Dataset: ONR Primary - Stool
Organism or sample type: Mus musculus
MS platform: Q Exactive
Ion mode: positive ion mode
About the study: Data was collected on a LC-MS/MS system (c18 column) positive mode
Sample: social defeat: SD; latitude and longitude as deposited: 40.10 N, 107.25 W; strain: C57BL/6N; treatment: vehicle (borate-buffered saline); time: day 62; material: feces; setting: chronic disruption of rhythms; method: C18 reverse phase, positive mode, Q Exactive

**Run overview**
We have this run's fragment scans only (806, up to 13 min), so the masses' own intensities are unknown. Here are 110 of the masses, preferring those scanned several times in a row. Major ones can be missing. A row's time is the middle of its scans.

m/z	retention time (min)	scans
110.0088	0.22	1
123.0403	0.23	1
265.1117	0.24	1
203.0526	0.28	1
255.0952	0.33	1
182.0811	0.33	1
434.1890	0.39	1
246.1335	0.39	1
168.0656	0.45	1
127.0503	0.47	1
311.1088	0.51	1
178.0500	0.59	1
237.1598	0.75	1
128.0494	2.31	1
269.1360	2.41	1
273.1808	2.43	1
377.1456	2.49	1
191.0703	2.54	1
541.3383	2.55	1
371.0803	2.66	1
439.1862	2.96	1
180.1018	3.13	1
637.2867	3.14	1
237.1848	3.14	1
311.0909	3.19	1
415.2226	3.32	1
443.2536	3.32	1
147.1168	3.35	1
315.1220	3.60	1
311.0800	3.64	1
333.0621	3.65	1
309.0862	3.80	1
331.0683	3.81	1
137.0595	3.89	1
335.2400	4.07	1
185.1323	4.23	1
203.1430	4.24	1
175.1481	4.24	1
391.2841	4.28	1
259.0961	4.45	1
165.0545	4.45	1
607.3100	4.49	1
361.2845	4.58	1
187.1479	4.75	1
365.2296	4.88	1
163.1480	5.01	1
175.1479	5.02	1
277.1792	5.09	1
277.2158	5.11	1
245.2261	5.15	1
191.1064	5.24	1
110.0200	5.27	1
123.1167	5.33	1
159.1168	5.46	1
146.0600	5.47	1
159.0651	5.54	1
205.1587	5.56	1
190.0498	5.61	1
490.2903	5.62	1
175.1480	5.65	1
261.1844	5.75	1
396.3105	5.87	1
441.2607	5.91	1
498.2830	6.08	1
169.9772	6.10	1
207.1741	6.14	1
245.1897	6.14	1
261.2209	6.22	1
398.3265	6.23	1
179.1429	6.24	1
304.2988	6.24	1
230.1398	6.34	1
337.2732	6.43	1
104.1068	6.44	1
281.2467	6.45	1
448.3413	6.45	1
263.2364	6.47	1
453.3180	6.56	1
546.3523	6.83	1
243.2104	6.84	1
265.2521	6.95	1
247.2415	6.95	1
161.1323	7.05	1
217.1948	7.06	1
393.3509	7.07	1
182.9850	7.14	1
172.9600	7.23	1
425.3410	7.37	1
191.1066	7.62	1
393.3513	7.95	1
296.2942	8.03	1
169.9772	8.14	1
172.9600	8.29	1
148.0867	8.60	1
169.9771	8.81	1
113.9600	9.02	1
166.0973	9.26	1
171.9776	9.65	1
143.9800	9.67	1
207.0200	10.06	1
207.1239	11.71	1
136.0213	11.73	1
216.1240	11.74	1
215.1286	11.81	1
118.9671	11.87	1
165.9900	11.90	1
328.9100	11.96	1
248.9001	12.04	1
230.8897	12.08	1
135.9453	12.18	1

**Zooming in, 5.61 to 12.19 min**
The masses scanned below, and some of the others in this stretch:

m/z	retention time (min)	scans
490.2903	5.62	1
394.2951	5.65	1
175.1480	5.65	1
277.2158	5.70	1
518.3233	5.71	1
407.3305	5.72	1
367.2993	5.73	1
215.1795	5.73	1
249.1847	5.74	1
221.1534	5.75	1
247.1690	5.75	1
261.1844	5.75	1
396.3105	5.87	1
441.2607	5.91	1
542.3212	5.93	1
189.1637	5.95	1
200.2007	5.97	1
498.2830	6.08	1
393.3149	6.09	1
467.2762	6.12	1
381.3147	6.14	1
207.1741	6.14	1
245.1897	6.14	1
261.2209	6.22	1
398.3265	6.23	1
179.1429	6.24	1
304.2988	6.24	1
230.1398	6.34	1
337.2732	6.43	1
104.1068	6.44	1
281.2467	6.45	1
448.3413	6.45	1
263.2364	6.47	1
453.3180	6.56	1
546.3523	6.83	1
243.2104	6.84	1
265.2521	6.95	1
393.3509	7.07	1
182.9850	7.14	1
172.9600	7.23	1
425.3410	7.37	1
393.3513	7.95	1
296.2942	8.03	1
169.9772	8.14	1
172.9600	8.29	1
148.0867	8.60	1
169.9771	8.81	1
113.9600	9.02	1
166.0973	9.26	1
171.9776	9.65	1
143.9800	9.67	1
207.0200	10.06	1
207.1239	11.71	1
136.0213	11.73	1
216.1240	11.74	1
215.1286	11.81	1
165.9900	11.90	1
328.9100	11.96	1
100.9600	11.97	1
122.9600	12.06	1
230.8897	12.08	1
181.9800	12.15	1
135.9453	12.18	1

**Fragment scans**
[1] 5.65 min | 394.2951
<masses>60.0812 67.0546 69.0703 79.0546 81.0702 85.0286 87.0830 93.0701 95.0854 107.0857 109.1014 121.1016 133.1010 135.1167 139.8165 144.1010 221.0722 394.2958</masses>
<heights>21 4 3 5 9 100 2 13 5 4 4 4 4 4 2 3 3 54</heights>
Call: Composition C23H40NO4+; not identified further. Class: Fatty Acyls.
Peaks:
m/z 60.0812 C3H10N+
m/z 79.0546 C6H7+
m/z 81.0702 C6H9+
m/z 85.0286 C4H5O2+
m/z 93.0701 C7H9+
m/z 95.0854 C7H11+
m/z 107.0857 C8H11+
m/z 394.2958 C23H40NO4+ (precursor)

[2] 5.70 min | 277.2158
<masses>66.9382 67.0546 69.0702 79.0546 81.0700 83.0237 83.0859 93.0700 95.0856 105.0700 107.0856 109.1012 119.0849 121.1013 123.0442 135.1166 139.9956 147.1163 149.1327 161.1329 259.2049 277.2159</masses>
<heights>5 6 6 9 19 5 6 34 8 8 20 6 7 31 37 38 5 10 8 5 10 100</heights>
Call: Composition C18H29O2+; not identified further. Class: Fatty Acyls.
Peaks:
m/z 67.0546 C5H7+
m/z 69.0702 C5H9+
m/z 79.0546 C6H7+
m/z 81.0700 C6H9+
m/z 83.0859 C6H11+
m/z 93.0700 C7H9+
m/z 95.0856 C7H11+
m/z 105.0700 C8H9+
m/z 107.0856 C8H11+
m/z 109.1012 C8H13+
m/z 119.0849 C9H11+
m/z 121.1013 C9H13+
m/z 123.0442 C7H7O2+
m/z 135.1166 C10H15+
m/z 147.1163 C11H15+
m/z 149.1327 C11H17+
m/z 161.1329 C12H17+
m/z 259.2049 C18H27O+ (H2O lost)
m/z 277.2159 C18H29O2+ (precursor)

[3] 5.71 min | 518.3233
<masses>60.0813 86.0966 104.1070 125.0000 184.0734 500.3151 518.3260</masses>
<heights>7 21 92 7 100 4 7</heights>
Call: lysophosphatidylcholine; LPC 18:3; C26H48NO7P; [M+H]+. Double-bond position and branching are not determined.
Peaks:
m/z 60.0813 C3H10N+
m/z 86.0966 C5H12N+
m/z 104.1070 C5H14NO+
m/z 125.0000 C2H6O4P+
m/z 184.0734 C5H15NO4P+
m/z 518.3260 C26H49NO7P+ (precursor)

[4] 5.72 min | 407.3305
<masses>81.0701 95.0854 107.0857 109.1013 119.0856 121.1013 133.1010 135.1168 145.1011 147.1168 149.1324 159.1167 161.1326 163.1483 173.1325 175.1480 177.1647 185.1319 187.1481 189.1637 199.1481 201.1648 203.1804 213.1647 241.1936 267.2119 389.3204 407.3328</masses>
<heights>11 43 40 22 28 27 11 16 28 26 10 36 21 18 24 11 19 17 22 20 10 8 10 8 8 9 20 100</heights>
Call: Composition C29H43O+; not identified further.
Peaks:
m/z 81.0701 C6H9+
m/z 95.0854 C7H11+
m/z 107.0857 C8H11+
m/z 109.1013 C8H13+
m/z 119.0856 C9H11+
m/z 121.1013 C9H13+
m/z 133.1010 C10H13+
m/z 135.1168 C10H15+
m/z 145.1011 C11H13+
m/z 147.1168 C11H15+
m/z 149.1324 C11H17+
m/z 159.1167 C12H15+
m/z 161.1326 C12H17+
m/z 163.1483 C12H19+
m/z 173.1325 C13H17+
m/z 175.1480 C13H19+
m/z 177.1647 C13H21+
m/z 185.1319 C14H17+
m/z 187.1481 C14H19+
m/z 189.1637 C14H21+
m/z 199.1481 C15H19+
m/z 203.1804 C15H23+
m/z 213.1647 C16H21+
m/z 389.3204 C29H41+ (H2O lost)
m/z 407.3328 C29H43O+ (precursor)

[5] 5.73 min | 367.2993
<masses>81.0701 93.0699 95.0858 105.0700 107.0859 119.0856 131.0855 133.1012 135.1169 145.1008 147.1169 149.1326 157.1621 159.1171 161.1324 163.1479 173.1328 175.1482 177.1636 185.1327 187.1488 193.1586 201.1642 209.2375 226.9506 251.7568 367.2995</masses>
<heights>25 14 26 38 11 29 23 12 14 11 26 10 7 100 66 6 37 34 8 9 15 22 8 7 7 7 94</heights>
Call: Composition C26H39O+; not identified further.
Peaks:
m/z 81.0701 C6H9+
m/z 93.0699 C7H9+
m/z 95.0858 C7H11+
m/z 105.0700 C8H9+
m/z 107.0859 C8H11+
m/z 119.0856 C9H11+
m/z 131.0855 C10H11+
m/z 133.1012 C10H13+
m/z 135.1169 C10H15+
m/z 145.1008 C11H13+
m/z 147.1169 C11H15+
m/z 149.1326 C11H17+
m/z 159.1171 C12H15+
m/z 161.1324 C12H17+
m/z 163.1479 C12H19+
m/z 173.1328 C13H17+
m/z 175.1482 C13H19+
m/z 177.1636 C13H21+
m/z 185.1327 C14H17+
m/z 187.1488 C14H19+
m/z 193.1586 C13H21O+
m/z 201.1642 C15H21+
m/z 367.2995 C26H39O+ (precursor)

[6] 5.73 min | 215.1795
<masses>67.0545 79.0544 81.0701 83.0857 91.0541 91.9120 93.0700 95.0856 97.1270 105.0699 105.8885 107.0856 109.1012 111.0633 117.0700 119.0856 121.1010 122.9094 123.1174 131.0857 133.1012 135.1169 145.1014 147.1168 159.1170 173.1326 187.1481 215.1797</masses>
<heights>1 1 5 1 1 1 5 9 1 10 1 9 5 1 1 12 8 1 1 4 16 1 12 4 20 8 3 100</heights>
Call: Composition C16H23+; not identified further.
Peaks:
m/z 67.0545 C5H7+
m/z 79.0544 C6H7+
m/z 81.0701 C6H9+
m/z 83.0857 C6H11+
m/z 91.0541 C7H7+
m/z 93.0700 C7H9+
m/z 95.0856 C7H11+
m/z 105.0699 C8H9+
m/z 107.0856 C8H11+
m/z 109.1012 C8H13+
m/z 119.0856 C9H11+ (C7H12 lost)
m/z 121.1010 C9H13+ (C7H10 lost)
m/z 131.0857 C10H11+ (C6H12 lost)
m/z 133.1012 C10H13+ (C6H10 lost)
m/z 135.1169 C10H15+ (C6H8 lost)
m/z 145.1014 C11H13+ (C5H10 lost)
m/z 147.1168 C11H15+ (C5H8 lost)
m/z 159.1170 C12H15+ (C4H8 lost)
m/z 173.1326 C13H17+ (C3H6 lost)
m/z 187.1481 C14H19+ (C2H4 lost)
m/z 215.1797 C16H23+ (precursor)

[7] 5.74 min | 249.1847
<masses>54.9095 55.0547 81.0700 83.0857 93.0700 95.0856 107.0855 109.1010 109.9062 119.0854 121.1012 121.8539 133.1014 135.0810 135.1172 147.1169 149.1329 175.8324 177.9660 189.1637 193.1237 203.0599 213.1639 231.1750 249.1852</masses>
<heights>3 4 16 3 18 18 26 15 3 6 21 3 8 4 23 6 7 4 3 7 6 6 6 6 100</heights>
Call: Composition C16H25O2+; not identified further.
Peaks:
m/z 55.0547 C4H7+
m/z 81.0700 C6H9+
m/z 83.0857 C6H11+
m/z 93.0700 C7H9+
m/z 95.0856 C7H11+
m/z 107.0855 C8H11+
m/z 109.1010 C8H13+
m/z 119.0854 C9H11+
m/z 121.1012 C9H13+
m/z 133.1014 C10H13+
m/z 135.0810 C9H11O+
m/z 135.1172 C10H15+
m/z 147.1169 C11H15+
m/z 149.1329 C11H17+
m/z 189.1637 C14H21+ (C2H4O2 lost)
m/z 213.1639 C16H21+ (2 H2O lost)
m/z 231.1750 C16H23O+ (H2O lost)
m/z 249.1852 C16H25O2+ (precursor)

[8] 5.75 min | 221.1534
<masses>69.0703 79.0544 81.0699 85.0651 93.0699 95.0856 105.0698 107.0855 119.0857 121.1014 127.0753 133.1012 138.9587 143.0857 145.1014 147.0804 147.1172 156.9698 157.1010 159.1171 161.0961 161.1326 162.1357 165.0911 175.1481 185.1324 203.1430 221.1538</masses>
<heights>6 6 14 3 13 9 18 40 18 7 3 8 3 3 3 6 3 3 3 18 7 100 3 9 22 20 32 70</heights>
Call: C14H21O2+; most likely C14H20O2 as [M+H]+. No structure assigned.
Peaks:
m/z 69.0703 C5H9+
m/z 79.0544 C6H7+
m/z 81.0699 C6H9+
m/z 93.0699 C7H9+
m/z 95.0856 C7H11+
m/z 105.0698 C8H9+
m/z 107.0855 C8H11+
m/z 119.0857 C9H11+
m/z 121.1014 C9H13+
m/z 133.1012 C10H13+ (C4H8O2 lost)
m/z 147.0804 C10H11O+ (C4H10O lost)
m/z 159.1171 C12H15+ (C2H6O2 lost)
m/z 161.0961 C11H13O+ (C3H8O lost)
m/z 161.1326 C12H17+ (C2H4O2 lost)
m/z 165.0911 C10H13O2+ (C4H8 lost)
m/z 175.1481 C13H19+ (CH2O2 lost)
m/z 185.1324 C14H17+ (2 H2O lost)
m/z 203.1430 C14H19O+ (H2O lost)
m/z 221.1538 C14H21O2+ (precursor)

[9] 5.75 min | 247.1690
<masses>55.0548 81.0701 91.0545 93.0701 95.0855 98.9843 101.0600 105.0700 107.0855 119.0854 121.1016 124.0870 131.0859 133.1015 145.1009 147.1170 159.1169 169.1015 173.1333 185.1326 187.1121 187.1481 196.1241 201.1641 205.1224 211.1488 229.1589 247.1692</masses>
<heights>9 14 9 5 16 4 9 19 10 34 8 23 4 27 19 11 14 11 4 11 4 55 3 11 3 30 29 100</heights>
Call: Composition C16H23O2+; not identified further. Possibly formed in the source.
Peaks:
m/z 55.0548 C4H7+
m/z 81.0701 C6H9+
m/z 91.0545 C7H7+
m/z 93.0701 C7H9+
m/z 95.0855 C7H11+
m/z 101.0600 C5H9O2+
m/z 105.0700 C8H9+
m/z 107.0855 C8H11+
m/z 119.0854 C9H11+
m/z 121.1016 C9H13+
m/z 131.0859 C10H11+
m/z 133.1015 C10H13+
m/z 145.1009 C11H13+
m/z 147.1170 C11H15+
m/z 159.1169 C12H15+ (C4H8O2 lost)
m/z 169.1015 C13H13+
m/z 173.1333 C13H17+ (C3H6O2 lost)
m/z 185.1326 C14H17+ (C2H6O2 lost)
m/z 187.1121 C13H15O+ (C3H8O lost)
m/z 187.1481 C14H19+ (C2H4O2 lost)
m/z 201.1641 C15H21+ (CH2O2 lost)
m/z 205.1224 C13H17O2+ (C3H6 lost)
m/z 211.1488 C16H19+ (2 H2O lost)
m/z 229.1589 C16H21O+ (H2O lost)
m/z 247.1692 C16H23O2+ (precursor)

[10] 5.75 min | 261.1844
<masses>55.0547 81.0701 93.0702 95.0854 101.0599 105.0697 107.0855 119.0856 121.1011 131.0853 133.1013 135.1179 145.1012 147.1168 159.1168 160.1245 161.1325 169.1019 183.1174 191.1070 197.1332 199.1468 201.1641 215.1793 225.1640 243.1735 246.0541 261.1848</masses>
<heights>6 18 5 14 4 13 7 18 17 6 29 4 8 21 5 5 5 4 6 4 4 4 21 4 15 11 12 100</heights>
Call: Composition C17H25O2+; not identified further. Possibly formed in the source.
Peaks:
m/z 55.0547 C4H7+
m/z 81.0701 C6H9+
m/z 93.0702 C7H9+
m/z 95.0854 C7H11+
m/z 101.0599 C5H9O2+
m/z 105.0697 C8H9+
m/z 107.0855 C8H11+
m/z 119.0856 C9H11+
m/z 121.1011 C9H13+
m/z 131.0853 C10H11+
m/z 133.1013 C10H13+
m/z 145.1012 C11H13+
m/z 147.1168 C11H15+
m/z 159.1168 C12H15+
m/z 160.1245 C12H16+•
m/z 161.1325 C12H17+
m/z 183.1174 C14H15+
m/z 191.1070 C12H15O2+ (C5H10 lost)
m/z 197.1332 C15H17+
m/z 201.1641 C15H21+ (C2H4O2 lost)
m/z 215.1793 C16H23+ (CH2O2 lost)
m/z 225.1640 C17H21+ (2 H2O lost)
m/z 243.1735 C17H23O+ (H2O lost)
m/z 261.1848 C17H25O2+ (precursor)

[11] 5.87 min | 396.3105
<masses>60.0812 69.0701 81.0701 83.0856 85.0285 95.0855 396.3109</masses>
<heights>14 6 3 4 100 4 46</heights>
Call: Composition C23H42NO4+; not identified further. Class: Fatty Acyls.
Peaks:
m/z 60.0812 C3H10N+
m/z 69.0701 C5H9+
m/z 85.0285 C4H5O2+
m/z 95.0855 C7H11+
m/z 396.3109 C23H42NO4+ (precursor)

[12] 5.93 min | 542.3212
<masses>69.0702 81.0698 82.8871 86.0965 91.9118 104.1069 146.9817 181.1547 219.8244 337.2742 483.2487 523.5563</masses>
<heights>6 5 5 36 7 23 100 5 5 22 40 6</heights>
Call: C26H50NNaO7P+; most likely C26H50NO7P as [M+Na]+. No structure assigned. Class: Glycerophospholipids.
Peaks:
m/z 69.0702 C5H9+
m/z 81.0698 C6H9+
m/z 86.0965 C5H12N+
m/z 104.1069 C5H14NO+
m/z 146.9817 C2H5NaO4P+
m/z 337.2742 C21H37O3+
m/z 483.2487 C23H41NaO7P+ (C3H9N lost)

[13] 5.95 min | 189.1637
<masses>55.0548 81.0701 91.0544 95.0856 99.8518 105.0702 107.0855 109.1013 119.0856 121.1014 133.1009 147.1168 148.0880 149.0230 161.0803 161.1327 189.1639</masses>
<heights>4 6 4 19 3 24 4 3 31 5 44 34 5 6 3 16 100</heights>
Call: Composition C14H21+; not identified further.
Peaks:
m/z 55.0548 C4H7+
m/z 81.0701 C6H9+
m/z 91.0544 C7H7+ (C7H14 lost)
m/z 95.0856 C7H11+ (C7H10 lost)
m/z 105.0702 C8H9+ (C6H12 lost)
m/z 107.0855 C8H11+ (C6H10 lost)
m/z 109.1013 C8H13+ (C6H8 lost)
m/z 119.0856 C9H11+ (C5H10 lost)
m/z 121.1014 C9H13+ (C5H8 lost)
m/z 133.1009 C10H13+ (C4H8 lost)
m/z 147.1168 C11H15+ (C3H6 lost)
m/z 161.1327 C12H17+ (C2H4 lost)
m/z 189.1639 C14H21+ (precursor)

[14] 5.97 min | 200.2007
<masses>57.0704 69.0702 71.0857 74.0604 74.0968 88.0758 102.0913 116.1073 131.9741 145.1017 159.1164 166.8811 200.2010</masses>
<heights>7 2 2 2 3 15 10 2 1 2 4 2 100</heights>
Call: C12H26NO+; most likely C12H25NO as [M+H]+. No structure assigned.
Peaks:
m/z 57.0704 C4H9+
m/z 69.0702 C5H9+
m/z 71.0857 C5H11+
m/z 74.0604 C3H8NO+
m/z 74.0968 C4H12N+
m/z 88.0758 C4H10NO+
m/z 102.0913 C5H12NO+ (C7H14 lost)
m/z 116.1073 C6H14NO+ (C6H12 lost)
m/z 200.2010 C12H26NO+ (precursor)
Ranked candidates for C12H25NO [M+H]+:
Dodecanamide, CCCCCCCCCCCC(N)=O (38%)
N,N-Dimethyldecanamide, CCCCCCCCCC(=O)N(C)C (6%)
something else (56%)

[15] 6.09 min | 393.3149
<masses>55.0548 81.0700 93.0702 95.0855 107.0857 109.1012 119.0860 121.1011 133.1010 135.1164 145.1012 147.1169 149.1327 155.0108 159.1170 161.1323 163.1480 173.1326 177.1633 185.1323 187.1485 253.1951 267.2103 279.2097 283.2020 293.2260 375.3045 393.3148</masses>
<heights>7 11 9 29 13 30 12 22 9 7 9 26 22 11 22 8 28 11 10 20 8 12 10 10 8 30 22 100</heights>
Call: Composition C28H41O+; not identified further.
Peaks:
m/z 55.0548 C4H7+
m/z 81.0700 C6H9+
m/z 93.0702 C7H9+
m/z 95.0855 C7H11+
m/z 107.0857 C8H11+
m/z 109.1012 C8H13+
m/z 119.0860 C9H11+
m/z 121.1011 C9H13+
m/z 133.1010 C10H13+
m/z 135.1164 C10H15+
m/z 145.1012 C11H13+
m/z 147.1169 C11H15+
m/z 149.1327 C11H17+
m/z 159.1170 C12H15+
m/z 161.1323 C12H17+
m/z 163.1480 C12H19+
m/z 173.1326 C13H17+
m/z 177.1633 C13H21+
m/z 185.1323 C14H17+
m/z 187.1485 C14H19+
m/z 253.1951 C19H25+
m/z 267.2103 C20H27+
m/z 279.2097 C21H27+
m/z 293.2260 C22H29+
m/z 375.3045 C28H39+ (H2O lost)
m/z 393.3148 C28H41O+ (precursor)

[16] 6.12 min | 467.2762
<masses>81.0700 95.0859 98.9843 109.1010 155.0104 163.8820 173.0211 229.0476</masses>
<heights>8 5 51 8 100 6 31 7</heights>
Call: Composition C22H44O8P+; not identified further. Class: Glycerophospholipids.
Peaks:
m/z 81.0700 C6H9+
m/z 95.0859 C7H11+
m/z 98.9843 H4O4P+
m/z 109.1010 C8H13+
m/z 155.0104 C3H8O5P+
m/z 173.0211 C3H10O6P+
m/z 229.0476 C6H14O7P+

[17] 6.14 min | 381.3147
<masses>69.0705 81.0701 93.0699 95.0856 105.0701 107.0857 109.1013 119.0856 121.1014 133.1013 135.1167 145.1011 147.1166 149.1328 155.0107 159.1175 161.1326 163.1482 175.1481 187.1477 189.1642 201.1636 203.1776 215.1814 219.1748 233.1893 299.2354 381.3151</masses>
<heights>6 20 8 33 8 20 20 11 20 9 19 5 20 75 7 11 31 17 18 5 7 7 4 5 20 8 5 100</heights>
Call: Composition C27H41O+; not identified further.
Peaks:
m/z 69.0705 C5H9+
m/z 81.0701 C6H9+
m/z 93.0699 C7H9+
m/z 95.0856 C7H11+
m/z 105.0701 C8H9+
m/z 107.0857 C8H11+
m/z 109.1013 C8H13+
m/z 119.0856 C9H11+
m/z 121.1014 C9H13+
m/z 133.1013 C10H13+
m/z 135.1167 C10H15+
m/z 145.1011 C11H13+
m/z 147.1166 C11H15+
m/z 149.1328 C11H17+
m/z 159.1175 C12H15+
m/z 161.1326 C12H17+
m/z 163.1482 C12H19+
m/z 175.1481 C13H19+
m/z 187.1477 C14H19+
m/z 189.1642 C14H21+
m/z 201.1636 C15H21+
m/z 219.1748 C15H23O+
m/z 233.1893 C16H25O+
m/z 381.3151 C27H41O+ (precursor)

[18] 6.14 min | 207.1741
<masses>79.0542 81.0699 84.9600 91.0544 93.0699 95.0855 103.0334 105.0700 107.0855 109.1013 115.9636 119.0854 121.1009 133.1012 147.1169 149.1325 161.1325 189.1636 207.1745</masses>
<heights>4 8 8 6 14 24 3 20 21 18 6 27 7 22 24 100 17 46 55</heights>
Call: Composition C14H23O+; not identified further.
Peaks:
m/z 79.0542 C6H7+
m/z 81.0699 C6H9+
m/z 91.0544 C7H7+
m/z 93.0699 C7H9+
m/z 95.0855 C7H11+
m/z 105.0700 C8H9+
m/z 107.0855 C8H11+
m/z 109.1013 C8H13+ (C6H10O lost)
m/z 119.0854 C9H11+ (C5H12O lost)
m/z 121.1009 C9H13+ (C5H10O lost)
m/z 133.1012 C10H13+ (C4H10O lost)
m/z 147.1169 C11H15+ (C3H8O lost)
m/z 149.1325 C11H17+ (C3H6O lost)
m/z 161.1325 C12H17+ (C2H6O lost)
m/z 189.1636 C14H21+ (H2O lost)
m/z 207.1745 C14H23O+ (precursor)
Ranked candidates for C14H22O [M+H]+:
alpha-Irone, CC(=O)C=CC1C(C)=CCC(C)C1(C)C (10%)
something else (90%)

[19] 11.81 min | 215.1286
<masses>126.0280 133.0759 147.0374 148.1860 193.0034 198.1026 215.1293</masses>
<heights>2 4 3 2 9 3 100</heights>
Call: Ion formula probably C12H15N4+.

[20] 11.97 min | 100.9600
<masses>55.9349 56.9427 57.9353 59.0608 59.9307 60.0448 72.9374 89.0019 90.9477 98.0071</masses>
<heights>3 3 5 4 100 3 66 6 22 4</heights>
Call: Reads as inorganic or metal-containing ion.

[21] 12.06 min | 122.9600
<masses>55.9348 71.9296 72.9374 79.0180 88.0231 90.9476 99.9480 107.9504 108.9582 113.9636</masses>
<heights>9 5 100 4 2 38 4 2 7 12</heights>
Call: Reads as inorganic or metal-containing ion.

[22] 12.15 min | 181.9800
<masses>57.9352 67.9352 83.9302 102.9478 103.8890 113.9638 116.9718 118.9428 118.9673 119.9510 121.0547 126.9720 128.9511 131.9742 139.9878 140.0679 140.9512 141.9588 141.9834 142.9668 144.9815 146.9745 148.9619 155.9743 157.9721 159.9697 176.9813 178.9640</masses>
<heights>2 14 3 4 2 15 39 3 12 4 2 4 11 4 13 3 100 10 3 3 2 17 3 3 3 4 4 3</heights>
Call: Reads as inorganic or metal-containing ion.

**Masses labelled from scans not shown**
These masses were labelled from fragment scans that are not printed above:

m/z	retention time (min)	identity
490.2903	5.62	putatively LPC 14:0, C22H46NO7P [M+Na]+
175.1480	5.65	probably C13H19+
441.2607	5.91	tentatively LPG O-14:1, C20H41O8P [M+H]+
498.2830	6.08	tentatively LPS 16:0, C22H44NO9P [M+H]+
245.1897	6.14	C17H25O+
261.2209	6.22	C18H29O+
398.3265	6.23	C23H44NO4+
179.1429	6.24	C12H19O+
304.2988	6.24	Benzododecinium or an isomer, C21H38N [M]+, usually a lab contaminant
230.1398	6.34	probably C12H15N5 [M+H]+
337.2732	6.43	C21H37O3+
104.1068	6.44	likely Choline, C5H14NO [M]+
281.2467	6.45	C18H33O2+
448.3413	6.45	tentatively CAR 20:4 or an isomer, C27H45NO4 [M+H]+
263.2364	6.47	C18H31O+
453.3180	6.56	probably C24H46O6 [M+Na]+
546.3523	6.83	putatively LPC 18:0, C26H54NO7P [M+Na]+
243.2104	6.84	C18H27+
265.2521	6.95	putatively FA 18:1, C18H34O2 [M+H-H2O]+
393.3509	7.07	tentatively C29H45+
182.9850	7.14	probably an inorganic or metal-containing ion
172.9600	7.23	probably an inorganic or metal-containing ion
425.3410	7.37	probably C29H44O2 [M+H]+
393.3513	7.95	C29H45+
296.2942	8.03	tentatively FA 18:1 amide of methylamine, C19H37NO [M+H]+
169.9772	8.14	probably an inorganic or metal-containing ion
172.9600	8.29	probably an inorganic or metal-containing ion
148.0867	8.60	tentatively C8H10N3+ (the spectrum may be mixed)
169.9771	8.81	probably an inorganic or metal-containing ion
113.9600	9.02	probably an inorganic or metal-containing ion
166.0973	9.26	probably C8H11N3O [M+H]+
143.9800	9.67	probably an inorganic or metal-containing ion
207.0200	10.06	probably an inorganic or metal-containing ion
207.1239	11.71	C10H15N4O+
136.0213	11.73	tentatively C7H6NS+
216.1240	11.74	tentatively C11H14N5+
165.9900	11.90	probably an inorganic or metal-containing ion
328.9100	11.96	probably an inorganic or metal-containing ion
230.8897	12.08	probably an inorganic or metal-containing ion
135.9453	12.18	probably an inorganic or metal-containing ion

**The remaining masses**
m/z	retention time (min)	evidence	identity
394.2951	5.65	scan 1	C23H40NO4+
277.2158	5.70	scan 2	C18H29O2+
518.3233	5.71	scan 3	LPC 18:3, C26H48NO7P [M+H]+
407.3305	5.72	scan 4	C29H43O+
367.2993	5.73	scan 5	C26H39O+
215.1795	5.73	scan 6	C16H23+
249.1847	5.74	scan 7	C16H25O2+
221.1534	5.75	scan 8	probably C14H20O2 [M+H]+
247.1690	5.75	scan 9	C16H23O2+
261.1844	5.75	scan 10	C17H25O2+
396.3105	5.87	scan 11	C23H42NO4+
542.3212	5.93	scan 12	probably C26H50NO7P [M+Na]+
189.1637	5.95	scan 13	C14H21+
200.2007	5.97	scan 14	probably C12H25NO [M+H]+
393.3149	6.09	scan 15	C28H41O+
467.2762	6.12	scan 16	C22H44O8P+
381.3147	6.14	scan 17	C27H41O+
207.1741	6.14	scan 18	C14H23O+
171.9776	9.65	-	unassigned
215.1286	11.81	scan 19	tentatively C12H15N4+
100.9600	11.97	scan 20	probably an inorganic or metal-containing ion
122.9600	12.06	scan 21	probably an inorganic or metal-containing ion
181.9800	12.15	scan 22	probably an inorganic or metal-containing ion